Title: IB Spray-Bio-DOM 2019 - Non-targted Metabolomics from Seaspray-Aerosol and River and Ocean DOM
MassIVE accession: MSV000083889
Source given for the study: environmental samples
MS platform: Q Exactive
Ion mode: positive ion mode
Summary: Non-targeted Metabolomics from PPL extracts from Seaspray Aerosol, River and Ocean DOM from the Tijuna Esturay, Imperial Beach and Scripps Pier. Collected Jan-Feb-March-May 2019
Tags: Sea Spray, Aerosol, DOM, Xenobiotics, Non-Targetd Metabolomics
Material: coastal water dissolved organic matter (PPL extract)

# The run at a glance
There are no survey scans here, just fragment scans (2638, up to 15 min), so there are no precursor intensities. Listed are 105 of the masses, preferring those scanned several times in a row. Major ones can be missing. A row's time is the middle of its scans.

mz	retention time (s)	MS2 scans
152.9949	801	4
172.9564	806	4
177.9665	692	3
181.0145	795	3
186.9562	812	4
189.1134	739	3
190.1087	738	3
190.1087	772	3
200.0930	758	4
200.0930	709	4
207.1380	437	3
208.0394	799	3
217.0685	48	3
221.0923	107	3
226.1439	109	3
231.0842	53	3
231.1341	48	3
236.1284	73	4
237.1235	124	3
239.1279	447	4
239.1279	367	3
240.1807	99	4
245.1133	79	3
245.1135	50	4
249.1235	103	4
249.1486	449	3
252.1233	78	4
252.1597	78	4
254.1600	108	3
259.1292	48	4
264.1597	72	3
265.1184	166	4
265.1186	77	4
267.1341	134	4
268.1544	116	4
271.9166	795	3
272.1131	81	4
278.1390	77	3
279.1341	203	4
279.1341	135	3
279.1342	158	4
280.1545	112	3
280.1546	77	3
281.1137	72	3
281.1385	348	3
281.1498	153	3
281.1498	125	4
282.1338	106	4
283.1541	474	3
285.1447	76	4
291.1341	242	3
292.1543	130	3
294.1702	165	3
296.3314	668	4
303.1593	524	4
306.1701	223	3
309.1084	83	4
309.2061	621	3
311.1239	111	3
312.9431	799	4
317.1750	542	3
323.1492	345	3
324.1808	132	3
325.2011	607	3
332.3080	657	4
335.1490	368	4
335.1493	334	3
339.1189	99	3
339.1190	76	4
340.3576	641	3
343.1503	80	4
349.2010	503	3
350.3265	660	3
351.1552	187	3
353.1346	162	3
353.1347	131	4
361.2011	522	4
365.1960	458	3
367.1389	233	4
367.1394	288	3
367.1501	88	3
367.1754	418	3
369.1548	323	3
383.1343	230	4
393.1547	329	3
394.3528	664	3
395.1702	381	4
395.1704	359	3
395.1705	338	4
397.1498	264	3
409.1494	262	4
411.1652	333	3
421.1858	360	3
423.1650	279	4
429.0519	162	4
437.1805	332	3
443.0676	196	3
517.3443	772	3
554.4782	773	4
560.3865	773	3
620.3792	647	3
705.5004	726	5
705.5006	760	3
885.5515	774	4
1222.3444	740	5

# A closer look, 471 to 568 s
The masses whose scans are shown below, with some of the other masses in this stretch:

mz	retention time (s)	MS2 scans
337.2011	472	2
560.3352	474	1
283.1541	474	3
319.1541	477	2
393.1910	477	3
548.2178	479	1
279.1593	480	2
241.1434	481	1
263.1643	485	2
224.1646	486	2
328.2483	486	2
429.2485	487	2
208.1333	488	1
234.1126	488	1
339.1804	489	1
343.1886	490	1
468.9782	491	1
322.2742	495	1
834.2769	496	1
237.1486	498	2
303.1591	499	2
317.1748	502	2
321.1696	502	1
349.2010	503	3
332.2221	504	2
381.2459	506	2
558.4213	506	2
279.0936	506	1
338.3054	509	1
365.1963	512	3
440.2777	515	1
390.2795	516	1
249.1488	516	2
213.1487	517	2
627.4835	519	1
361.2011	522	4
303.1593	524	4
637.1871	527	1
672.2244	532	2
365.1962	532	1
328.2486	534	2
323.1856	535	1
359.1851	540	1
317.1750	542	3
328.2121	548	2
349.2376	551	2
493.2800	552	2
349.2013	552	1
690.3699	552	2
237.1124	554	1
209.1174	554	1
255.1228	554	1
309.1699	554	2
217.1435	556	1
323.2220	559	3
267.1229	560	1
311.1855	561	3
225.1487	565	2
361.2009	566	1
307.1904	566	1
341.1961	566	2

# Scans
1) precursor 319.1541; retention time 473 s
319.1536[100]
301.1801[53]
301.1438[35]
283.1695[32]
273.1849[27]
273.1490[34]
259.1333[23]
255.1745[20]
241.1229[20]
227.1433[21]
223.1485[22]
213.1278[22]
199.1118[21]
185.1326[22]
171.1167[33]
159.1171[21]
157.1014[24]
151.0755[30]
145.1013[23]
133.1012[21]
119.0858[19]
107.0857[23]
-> Ion formula C18H23O5+; adduct and structure open. (p = 1.00).
Annotated peaks:
107.0857: C8H11+
119.0858: C9H11+
133.1012: C10H13+ (loss of C8H10O5)
145.1013: C11H13+ (loss of C7H10O5)
151.0755: C9H11O2+ (loss of C9H12O3)
157.1014: C12H13+ (loss of C6H10O5)
159.1171: C12H15+ (loss of C6H8O5)
171.1167: C13H15+ (loss of C5H8O5)
185.1326: C14H17+ (loss of C4H6O5)
199.1118: C14H15O+ (loss of C4H8O4)
213.1278: C15H17O+ (loss of C3H6O4)
223.1485: C17H19+ (loss of CH4O5)
227.1433: C16H19O+ (loss of C2H4O4)
241.1229: C16H17O2+ (loss of C2H6O3)
259.1333: C16H19O3+ (loss of C2H4O2)
273.1490: C17H21O3+ (loss of CH2O2)
301.1438: C18H21O4+ (loss of H2O)
319.1536: C18H23O5+ (precursor)

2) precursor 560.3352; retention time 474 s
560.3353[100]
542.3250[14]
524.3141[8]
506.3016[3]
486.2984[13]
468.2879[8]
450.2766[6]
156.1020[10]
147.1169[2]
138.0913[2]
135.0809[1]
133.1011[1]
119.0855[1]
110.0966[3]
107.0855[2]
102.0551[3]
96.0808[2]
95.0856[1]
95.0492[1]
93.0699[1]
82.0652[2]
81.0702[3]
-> Neutral losses: H2O to 542.3250, 2 H2O to 524.3141. Candidate ion formulas, none certain: C28H51NO8P+, score 0.81. Top candidate: [M+H]+ of C28H50NO8P. Under C28H51NO8P+: fragment formulas: 542.3250 C28H49NO7P+, 524.3141 C28H47NO6P+, 486.2984 C25H45NO6P+, 468.2879 C25H43NO5P+, 450.2766 C25H41NO4P+, 156.1020 C8H14NO2+, 147.1169 C11H15+, 138.0913 C8H12NO+, 135.0809 C9H11O+, 133.1011 C10H13+, 119.0855 C9H11+, 110.0966 C7H12N+, 107.0855 C8H11+, 102.0551 C4H8NO2+, 96.0808 C6H10N+, 95.0856 C7H11+, 95.0492 C6H7O+, 93.0699 C7H9+, 82.0652 C5H8N+, 81.0702 C6H9+. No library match.

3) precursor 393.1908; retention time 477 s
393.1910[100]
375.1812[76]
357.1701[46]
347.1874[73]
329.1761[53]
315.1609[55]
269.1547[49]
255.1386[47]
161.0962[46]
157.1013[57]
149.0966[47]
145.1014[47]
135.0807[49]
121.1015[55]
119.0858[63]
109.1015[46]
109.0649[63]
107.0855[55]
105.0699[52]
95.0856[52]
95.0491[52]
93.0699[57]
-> Ion C21H29O7+, likely [M+H]+ of C21H28O7; structure open. (p = 0.85). Class: Prenol lipids.
Annotated peaks:
93.0699: C7H9+
95.0491: C6H7O+
95.0856: C7H11+
105.0699: C8H9+
107.0855: C8H11+
109.0649: C7H9O+
109.1015: C8H13+
119.0858: C9H11+
121.1015: C9H13+
135.0807: C9H11O+
145.1014: C11H13+
149.0966: C10H13O+
157.1013: C12H13+
161.0962: C11H13O+
255.1386: C17H19O2+ (loss of C4H10O5)
269.1547: C18H21O2+ (loss of C3H8O5)
357.1701: C21H25O5+ (loss of 2 H2O)
375.1812: C21H27O6+ (loss of H2O)
393.1910: C21H29O7+ (precursor)

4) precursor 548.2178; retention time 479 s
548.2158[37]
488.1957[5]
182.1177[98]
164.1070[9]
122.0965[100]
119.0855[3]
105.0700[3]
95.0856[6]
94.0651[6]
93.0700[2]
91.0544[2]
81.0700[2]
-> By mass alone: 164.1070 C10H14NO+, 122.0965 C8H12N+, 95.0856 C7H11+, 94.0651 C6H8N+. Candidate ion formulas, none certain: C24H40NO9P2+, score 0.39; C33H30N3O5+, score 0.31; C20H38NO16+, score 0.26. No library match.

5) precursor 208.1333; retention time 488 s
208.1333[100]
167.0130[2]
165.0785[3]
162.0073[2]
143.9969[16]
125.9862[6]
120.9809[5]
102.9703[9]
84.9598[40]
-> Tentative composition C12H18NO2+. This ion alone may not settle the call.

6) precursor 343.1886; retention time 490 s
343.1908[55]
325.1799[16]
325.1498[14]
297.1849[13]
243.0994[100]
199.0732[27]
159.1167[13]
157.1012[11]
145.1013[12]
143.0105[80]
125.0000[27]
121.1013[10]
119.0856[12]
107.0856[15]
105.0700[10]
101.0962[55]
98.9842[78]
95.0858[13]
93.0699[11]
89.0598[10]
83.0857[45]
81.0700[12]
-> By mass alone: 159.1167 C12H15+, 157.1012 C12H13+, 145.1013 C11H13+, 121.1013 C9H13+, 119.0856 C9H11+, 107.0856 C8H11+, 105.0700 C8H9+, 101.0962 C6H13O+, 95.0858 C7H11+, 93.0699 C7H9+, 89.0598 C4H9O2+, 83.0857 C6H11+, 81.0700 C6H9+. Candidate ion formulas, none certain: C14H32O7P+, score 0.34. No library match.

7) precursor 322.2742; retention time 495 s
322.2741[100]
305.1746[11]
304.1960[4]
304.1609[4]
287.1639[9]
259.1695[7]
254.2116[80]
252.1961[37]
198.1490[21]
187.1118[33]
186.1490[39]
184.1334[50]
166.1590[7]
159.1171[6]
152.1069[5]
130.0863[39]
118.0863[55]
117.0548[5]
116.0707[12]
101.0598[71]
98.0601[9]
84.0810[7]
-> Ion C20H36NO2+, likely [M+H]+ of C20H35NO2; structure open. (p = 0.88).
Annotated peaks:
84.0810: C5H10N+
98.0601: C5H8NO+
101.0598: C5H9O2+
116.0707: C5H10NO2+
118.0863: C5H12NO2+
130.0863: C6H12NO2+ (loss of C14H24)
152.1069: C9H14NO+ (loss of C11H22O)
159.1171: C12H15+
166.1590: C11H20N+ (loss of C9H16O2)
184.1334: C10H18NO2+ (loss of C10H18)
186.1490: C10H20NO2+ (loss of C10H16)
198.1490: C11H20NO2+ (loss of C9H16)
252.1961: C15H26NO2+ (loss of C5H10)
254.2116: C15H28NO2+ (loss of C5H8)
322.2741: C20H36NO2+ (precursor)

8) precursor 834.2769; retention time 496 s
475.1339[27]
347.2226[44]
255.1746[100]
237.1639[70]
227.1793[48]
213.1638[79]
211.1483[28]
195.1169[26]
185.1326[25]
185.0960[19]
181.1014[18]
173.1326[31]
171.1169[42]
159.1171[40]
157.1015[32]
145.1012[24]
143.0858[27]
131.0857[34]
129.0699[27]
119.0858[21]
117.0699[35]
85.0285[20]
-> By mass alone: 173.1326 C13H17+, 171.1169 C13H15+, 159.1171 C12H15+, 157.1015 C12H13+, 145.1012 C11H13+, 143.0858 C11H11+, 131.0857 C10H11+, 129.0699 C10H9+, 119.0858 C9H11+, 117.0699 C9H9+, 85.0285 C4H5O2+. No confident formula. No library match.

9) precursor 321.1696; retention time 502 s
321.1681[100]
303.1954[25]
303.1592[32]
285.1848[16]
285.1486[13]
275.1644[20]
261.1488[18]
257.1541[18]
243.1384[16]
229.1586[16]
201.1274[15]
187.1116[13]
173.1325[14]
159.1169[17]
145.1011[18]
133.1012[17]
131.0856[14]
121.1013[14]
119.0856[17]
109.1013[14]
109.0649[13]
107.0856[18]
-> Ion C18H25O5+, likely [M+H]+ of C18H24O5; structure open. (p = 0.90).
Annotated peaks:
107.0856: C8H11+
109.0649: C7H9O+
109.1013: C8H13+
119.0856: C9H11+
121.1013: C9H13+
131.0856: C10H11+ (loss of C8H14O5)
133.1012: C10H13+ (loss of C8H12O5)
145.1011: C11H13+ (loss of C7H12O5)
159.1169: C12H15+ (loss of C6H10O5)
173.1325: C13H17+ (loss of C5H8O5)
187.1116: C13H15O+ (loss of C5H10O4)
201.1274: C14H17O+ (loss of C4H8O4)
229.1586: C16H21O+ (loss of C2H4O4)
243.1384: C16H19O2+ (loss of C2H6O3)
257.1541: C17H21O2+ (loss of CH2O2 + H2O)
261.1488: C16H21O3+ (loss of C2H4O2)
275.1644: C17H23O3+ (loss of CH2O2)
285.1486: C18H21O3+ (loss of 2 H2O)
303.1592: C18H23O4+ (loss of H2O)
321.1681: C18H25O5+ (precursor)

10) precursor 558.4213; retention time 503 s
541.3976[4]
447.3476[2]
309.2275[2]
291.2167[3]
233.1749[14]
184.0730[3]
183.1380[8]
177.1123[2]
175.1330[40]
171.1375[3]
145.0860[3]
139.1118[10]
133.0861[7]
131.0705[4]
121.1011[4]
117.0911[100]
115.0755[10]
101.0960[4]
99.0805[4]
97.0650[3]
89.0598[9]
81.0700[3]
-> [M+NH4]+ of C27H56O10; best candidate, uncertain: PPG (9), CC(O)COC(C)COC(C)COC(C)COC(C)COC(C)COC(C)COC(C)COC(C)CO. (p = 0.65). Class: Organooxygen compounds.
Ranked candidates for C27H56O10 [M+NH4]+:
PPG (9), CC(O)COC(C)COC(C)COC(C)COC(C)COC(C)COC(C)COC(C)COC(C)CO: 0.65
not listed: 0.35
Annotated peaks:
89.0598: C4H9O2+
99.0805: C6H11O+
115.0755: C6H11O2+
117.0911: C6H13O2+
121.1011: C9H13+
131.0705: C6H11O3+
133.0861: C6H13O3+
139.1118: C9H15O+
175.1330: C9H19O3+
183.1380: C11H19O2+
233.1749: C12H25O4+

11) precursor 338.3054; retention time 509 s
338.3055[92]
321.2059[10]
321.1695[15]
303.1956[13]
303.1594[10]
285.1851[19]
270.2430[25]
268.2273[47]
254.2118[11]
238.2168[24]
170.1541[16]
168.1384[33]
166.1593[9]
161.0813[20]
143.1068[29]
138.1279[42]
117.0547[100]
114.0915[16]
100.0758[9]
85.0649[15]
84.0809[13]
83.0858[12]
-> Ion formula C21H40NO2+; adduct and structure open. (p = 0.98).
Annotated peaks:
83.0858: C6H11+
84.0809: C5H10N+
85.0649: C5H9O+
100.0758: C5H10NO+
114.0915: C6H12NO+
138.1279: C9H16N+
143.1068: C8H15O2+ (loss of C13H25N)
166.1593: C11H20N+ (loss of C10H20O2)
168.1384: C10H18NO+ (loss of C11H22O)
170.1541: C10H20NO+ (loss of C11H20O)
238.2168: C15H28NO+ (loss of C6H12O)
254.2118: C15H28NO2+ (loss of C6H12)
268.2273: C16H30NO2+ (loss of C5H10)
270.2430: C16H32NO2+ (loss of C5H8)
338.3055: C21H40NO2+ (precursor)

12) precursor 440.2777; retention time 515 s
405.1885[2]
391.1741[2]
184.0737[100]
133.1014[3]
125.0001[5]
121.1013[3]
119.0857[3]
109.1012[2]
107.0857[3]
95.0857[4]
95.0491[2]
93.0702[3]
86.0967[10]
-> Ion C20H43NO7P+, likely [M+H]+ of C20H42NO7P; structure open. (p = 0.78). Class: Glycerophospholipids.
Annotated peaks:
86.0967: C5H12N+
95.0857: C7H11+
125.0001: C2H6O4P+
184.0737: C5H15NO4P+

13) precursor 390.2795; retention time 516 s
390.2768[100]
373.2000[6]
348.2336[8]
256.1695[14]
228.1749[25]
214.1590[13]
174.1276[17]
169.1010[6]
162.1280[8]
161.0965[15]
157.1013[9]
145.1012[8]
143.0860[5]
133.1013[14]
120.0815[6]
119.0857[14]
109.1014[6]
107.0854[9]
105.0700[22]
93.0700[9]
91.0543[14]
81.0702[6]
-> Neutral losses: C3H6 to 348.2336. Candidate ion formulas, none certain: C27H36NO+, score 0.82. Top candidate: [M+H]+ of C27H35NO. Under C27H36NO+: assigned product ions: 256.1695 C17H22NO+, 228.1749 C16H22N+, 214.1590 C15H20N+, 174.1276 C12H16N+, 169.1010 C13H13+, 162.1280 C11H16N+, 161.0965 C11H13O+, 157.1013 C12H13+, 145.1012 C11H13+, 143.0860 C11H11+, 133.1013 C10H13+, 120.0815 C8H10N+, 119.0857 C9H11+, 109.1014 C8H13+, 107.0854 C8H11+, 105.0700 C8H9+, 93.0700 C7H9+, 91.0543 C7H7+, 81.0702 C6H9+. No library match.

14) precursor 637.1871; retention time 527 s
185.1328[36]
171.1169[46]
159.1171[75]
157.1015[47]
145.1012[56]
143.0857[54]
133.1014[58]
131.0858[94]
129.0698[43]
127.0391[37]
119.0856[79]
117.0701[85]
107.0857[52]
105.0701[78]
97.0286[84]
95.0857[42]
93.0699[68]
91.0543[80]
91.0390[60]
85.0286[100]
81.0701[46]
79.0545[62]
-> By mass alone: 171.1169 C13H15+, 159.1171 C12H15+, 157.1015 C12H13+, 145.1012 C11H13+, 143.0857 C11H11+, 133.1014 C10H13+, 131.0858 C10H11+, 129.0698 C10H9+, 127.0391 C6H7O3+, 119.0856 C9H11+, 117.0701 C9H9+, 107.0857 C8H11+, 105.0701 C8H9+, 97.0286 C5H5O2+, 95.0857 C7H11+, 93.0699 C7H9+, 91.0543 C7H7+, 91.0390 C3H7O3+, 85.0286 C4H5O2+, 81.0701 C6H9+, 79.0545 C6H7+. Possible markers: 91.0543 (benzyl or tropylium). Candidate ion formulas, none certain: C28H33N2O15+, score 0.44. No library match.

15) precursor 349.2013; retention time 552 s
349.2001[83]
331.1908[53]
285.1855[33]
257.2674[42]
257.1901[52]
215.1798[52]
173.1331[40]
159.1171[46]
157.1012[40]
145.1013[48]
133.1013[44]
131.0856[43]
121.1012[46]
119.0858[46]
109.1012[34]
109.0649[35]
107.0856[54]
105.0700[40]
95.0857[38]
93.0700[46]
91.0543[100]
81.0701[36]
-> Ion formula C20H29O5+; adduct and structure open. (p = 1.00).
Annotated peaks:
81.0701: C6H9+
91.0543: C7H7+
93.0700: C7H9+
95.0857: C7H11+
105.0700: C8H9+
107.0856: C8H11+
109.0649: C7H9O+
109.1012: C8H13+
119.0858: C9H11+
121.1012: C9H13+
131.0856: C10H11+
133.1013: C10H13+
145.1013: C11H13+
157.1012: C12H13+ (loss of C8H16O5)
159.1171: C12H15+ (loss of C8H14O5)
173.1331: C13H17+ (loss of C7H12O5)
215.1798: C16H23+ (loss of C4H6O5)
257.1901: C18H25O+ (loss of C2H4O4)
285.1855: C19H25O2+ (loss of CH2O2 + H2O)
331.1908: C20H27O4+ (loss of H2O)
349.2001: C20H29O5+ (precursor)

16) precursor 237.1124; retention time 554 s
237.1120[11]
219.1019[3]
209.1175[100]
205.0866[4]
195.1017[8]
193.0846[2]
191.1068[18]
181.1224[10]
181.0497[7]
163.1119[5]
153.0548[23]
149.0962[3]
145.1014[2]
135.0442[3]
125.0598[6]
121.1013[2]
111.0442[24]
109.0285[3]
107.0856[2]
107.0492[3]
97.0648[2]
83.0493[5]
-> Ion formula C13H17O4+; adduct and structure open. (p = 0.99).
Annotated peaks:
83.0493: C5H7O+ (loss of C8H10O3)
111.0442: C6H7O2+ (loss of C7H10O2)
125.0598: C7H9O2+ (loss of C6H8O2)
153.0548: C8H9O3+ (loss of C5H8O)
163.1119: C11H15O+ (loss of C2H2O3)
181.0497: C9H9O4+ (loss of C4H8)
181.1224: C11H17O2+ (loss of C2O2)
191.1068: C12H15O2+ (loss of CH2O2)
195.1017: C11H15O3+ (loss of C2H2O)
209.1175: C12H17O3+ (loss of CO)
237.1120: C13H17O4+ (precursor)

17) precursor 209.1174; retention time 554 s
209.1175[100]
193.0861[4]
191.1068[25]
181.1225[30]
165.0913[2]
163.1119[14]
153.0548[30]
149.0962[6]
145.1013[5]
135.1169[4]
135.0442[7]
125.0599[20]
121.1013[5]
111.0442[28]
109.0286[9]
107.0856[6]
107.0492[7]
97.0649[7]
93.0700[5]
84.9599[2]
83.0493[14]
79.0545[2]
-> Ion formula C12H17O3+; adduct and structure open. (p = 1.00).
Annotated peaks:
79.0545: C6H7+ (loss of C6H10O3)
83.0493: C5H7O+ (loss of C7H10O2)
93.0700: C7H9+ (loss of C5H8O3)
97.0649: C6H9O+ (loss of C6H8O2)
107.0492: C7H7O+ (loss of C5H10O2)
107.0856: C8H11+ (loss of C4H6O3)
109.0286: C6H5O2+ (loss of C6H12O)
111.0442: C6H7O2+ (loss of C6H10O)
121.1013: C9H13+ (loss of C3H4O3)
125.0599: C7H9O2+ (loss of C5H8O)
135.0442: C8H7O2+ (loss of C4H10O)
135.1169: C10H15+ (loss of C2H2O3)
145.1013: C11H13+ (loss of CH2O2 + H2O)
149.0962: C10H13O+ (loss of C2H4O2)
153.0548: C8H9O3+ (loss of C4H8)
163.1119: C11H15O+ (loss of CH2O2)
165.0913: C10H13O2+ (loss of C2H4O)
181.1225: C11H17O2+ (loss of CO)
191.1068: C12H15O2+ (loss of H2O)
193.0861: C11H13O3+ (loss of CH4)
209.1175: C12H17O3+ (precursor)

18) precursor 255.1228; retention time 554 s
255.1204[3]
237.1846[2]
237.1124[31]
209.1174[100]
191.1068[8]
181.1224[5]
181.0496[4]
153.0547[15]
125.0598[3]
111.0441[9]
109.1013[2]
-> Ion formula C13H19O5+; adduct and structure open. (p = 1.00).
Annotated peaks:
111.0441: C6H7O2+ (loss of C7H12O3)
153.0547: C8H9O3+ (loss of C5H10O2)
181.0496: C9H9O4+ (loss of C4H10O)
181.1224: C11H17O2+ (loss of C2H2O3)
191.1068: C12H15O2+ (loss of CH2O2 + H2O)
209.1174: C12H17O3+ (loss of CH2O2)
237.1124: C13H17O4+ (loss of H2O)
255.1204: C13H19O5+ (precursor)

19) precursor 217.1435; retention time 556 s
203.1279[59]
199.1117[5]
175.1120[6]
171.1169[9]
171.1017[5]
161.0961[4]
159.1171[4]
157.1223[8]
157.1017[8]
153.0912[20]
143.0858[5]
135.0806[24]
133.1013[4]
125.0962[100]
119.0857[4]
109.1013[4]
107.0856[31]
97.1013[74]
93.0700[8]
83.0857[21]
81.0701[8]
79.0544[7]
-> Ion C11H21O4+, likely [M+H]+ of C11H20O4; structure open. (p = 0.98). Class: Fatty Acyls.
Ranked candidates for C11H20O4 [M+H]+:
Dimethyl azelate, COC(=O)CCCCCCCC(=O)OC: 0.57
10-Methoxy-10-oxodecanoic acid, COC(=O)CCCCCCCCC(=O)O: 0.04
not listed: 0.39
Annotated peaks:
79.0544: C6H7+
81.0701: C6H9+ (loss of C5H12O4)
83.0857: C6H11+ (loss of C5H10O4)
93.0700: C7H9+
97.1013: C7H13+ (loss of C4H8O4)
107.0856: C8H11+
125.0962: C8H13O+ (loss of C3H8O3)
135.0806: C9H11O+
153.0912: C9H13O2+
157.1223: C9H17O2+ (loss of C2H4O2)
171.1017: C9H15O3+ (loss of C2H6O)
203.1279: C10H19O4+ (loss of CH2)

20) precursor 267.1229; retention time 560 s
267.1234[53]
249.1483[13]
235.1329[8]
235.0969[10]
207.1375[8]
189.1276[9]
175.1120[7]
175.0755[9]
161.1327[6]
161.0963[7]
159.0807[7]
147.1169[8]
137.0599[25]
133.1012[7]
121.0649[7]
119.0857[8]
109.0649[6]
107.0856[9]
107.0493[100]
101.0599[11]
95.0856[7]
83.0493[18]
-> Ion formula C14H19O5+; adduct and structure open. A better scan would help confirm this. (p = 0.92).
Annotated peaks:
83.0493: C5H7O+ (loss of C9H12O4)
95.0856: C7H11+ (loss of C7H8O5)
101.0599: C5H9O2+ (loss of C9H10O3)
107.0493: C7H7O+ (loss of C7H12O4)
107.0856: C8H11+ (loss of C6H8O5)
109.0649: C7H9O+ (loss of C7H10O4)
119.0857: C9H11+ (loss of C5H8O5)
121.0649: C8H9O+ (loss of C6H10O4)
133.1012: C10H13+ (loss of C4H6O5)
137.0599: C8H9O2+ (loss of C6H10O3)
147.1169: C11H15+ (loss of C3H4O5)
159.0807: C11H11O+ (loss of C3H8O4)
161.0963: C11H13O+ (loss of C3H6O4)
161.1327: C12H17+ (loss of C2H2O5)
175.0755: C11H11O2+ (loss of C3H8O3)
175.1120: C12H15O+ (loss of C2H4O4)
189.1276: C13H17O+ (loss of CH2O4)
235.0969: C13H15O4+ (loss of CH4O)
267.1234: C14H19O5+ (precursor)

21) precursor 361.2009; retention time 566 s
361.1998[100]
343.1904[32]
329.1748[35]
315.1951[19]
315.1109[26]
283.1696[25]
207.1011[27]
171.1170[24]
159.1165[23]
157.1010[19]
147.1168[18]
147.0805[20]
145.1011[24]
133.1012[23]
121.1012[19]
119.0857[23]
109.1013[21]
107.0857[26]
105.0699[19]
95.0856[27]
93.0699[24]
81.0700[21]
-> Ion formula C21H29O5+; adduct and structure open. A better scan would help confirm this. (p = 0.98).
Annotated peaks:
81.0700: C6H9+
93.0699: C7H9+
95.0856: C7H11+
105.0699: C8H9+
107.0857: C8H11+
109.1013: C8H13+
119.0857: C9H11+
121.1012: C9H13+
133.1012: C10H13+
145.1011: C11H13+
147.0805: C10H11O+
147.1168: C11H15+
157.1010: C12H13+
159.1165: C12H15+
171.1170: C13H15+ (loss of C8H14O5)
207.1011: C12H15O3+ (loss of C9H14O2)
283.1696: C19H23O2+ (loss of C2H6O3)
315.1951: C20H27O3+ (loss of CH2O2)
329.1748: C20H25O4+ (loss of CH4O)
343.1904: C21H27O4+ (loss of H2O)
361.1998: C21H29O5+ (precursor)

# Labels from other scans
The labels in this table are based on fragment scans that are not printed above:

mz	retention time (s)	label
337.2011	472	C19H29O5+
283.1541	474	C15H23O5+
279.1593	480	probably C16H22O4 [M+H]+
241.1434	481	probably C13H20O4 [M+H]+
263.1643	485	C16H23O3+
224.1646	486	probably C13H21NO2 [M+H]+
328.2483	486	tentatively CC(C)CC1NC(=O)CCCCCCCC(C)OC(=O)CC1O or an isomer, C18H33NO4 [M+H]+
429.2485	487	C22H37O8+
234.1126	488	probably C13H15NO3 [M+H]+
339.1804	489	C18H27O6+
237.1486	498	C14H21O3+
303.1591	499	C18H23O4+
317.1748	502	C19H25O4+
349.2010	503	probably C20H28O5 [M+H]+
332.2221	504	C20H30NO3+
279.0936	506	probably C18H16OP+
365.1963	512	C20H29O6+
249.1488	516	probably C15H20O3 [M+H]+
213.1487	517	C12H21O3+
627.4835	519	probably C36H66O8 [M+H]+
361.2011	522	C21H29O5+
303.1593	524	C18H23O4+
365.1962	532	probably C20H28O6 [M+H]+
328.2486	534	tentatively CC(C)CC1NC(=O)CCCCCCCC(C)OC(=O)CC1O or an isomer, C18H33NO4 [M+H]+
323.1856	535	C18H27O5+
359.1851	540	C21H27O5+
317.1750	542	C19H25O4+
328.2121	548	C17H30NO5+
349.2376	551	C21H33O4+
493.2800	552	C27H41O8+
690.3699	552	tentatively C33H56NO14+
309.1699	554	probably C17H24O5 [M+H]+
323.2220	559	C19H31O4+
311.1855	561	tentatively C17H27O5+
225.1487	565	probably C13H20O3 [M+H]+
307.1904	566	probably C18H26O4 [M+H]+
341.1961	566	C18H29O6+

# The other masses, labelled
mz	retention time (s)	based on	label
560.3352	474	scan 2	unknown
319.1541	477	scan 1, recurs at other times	C18H23O5+ (perhaps background, or a peak's tail)
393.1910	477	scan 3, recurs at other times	probably C21H28O7 [M+H]+ (perhaps background, or a peak's tail)
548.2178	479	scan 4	unknown
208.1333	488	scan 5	tentatively C12H18NO2+
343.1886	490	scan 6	unknown
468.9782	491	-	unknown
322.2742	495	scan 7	probably C20H35NO2 [M+H]+
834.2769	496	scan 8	unknown
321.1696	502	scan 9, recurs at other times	probably C18H24O5 [M+H]+ (perhaps background, or a peak's tail)
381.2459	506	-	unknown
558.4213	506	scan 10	tentatively PPG (9), C27H56O10 [M+NH4]+, usually a lab contaminant
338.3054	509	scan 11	C21H40NO2+
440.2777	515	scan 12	probably C20H42NO7P [M+H]+
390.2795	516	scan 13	unknown
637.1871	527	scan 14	unknown
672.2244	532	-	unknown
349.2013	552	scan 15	C20H29O5+
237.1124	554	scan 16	C13H17O4+
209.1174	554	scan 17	C12H17O3+
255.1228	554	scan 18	C13H19O5+
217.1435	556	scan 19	probably C11H20O4 [M+H]+
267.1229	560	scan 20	probably C14H19O5+
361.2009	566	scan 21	probably C21H29O5+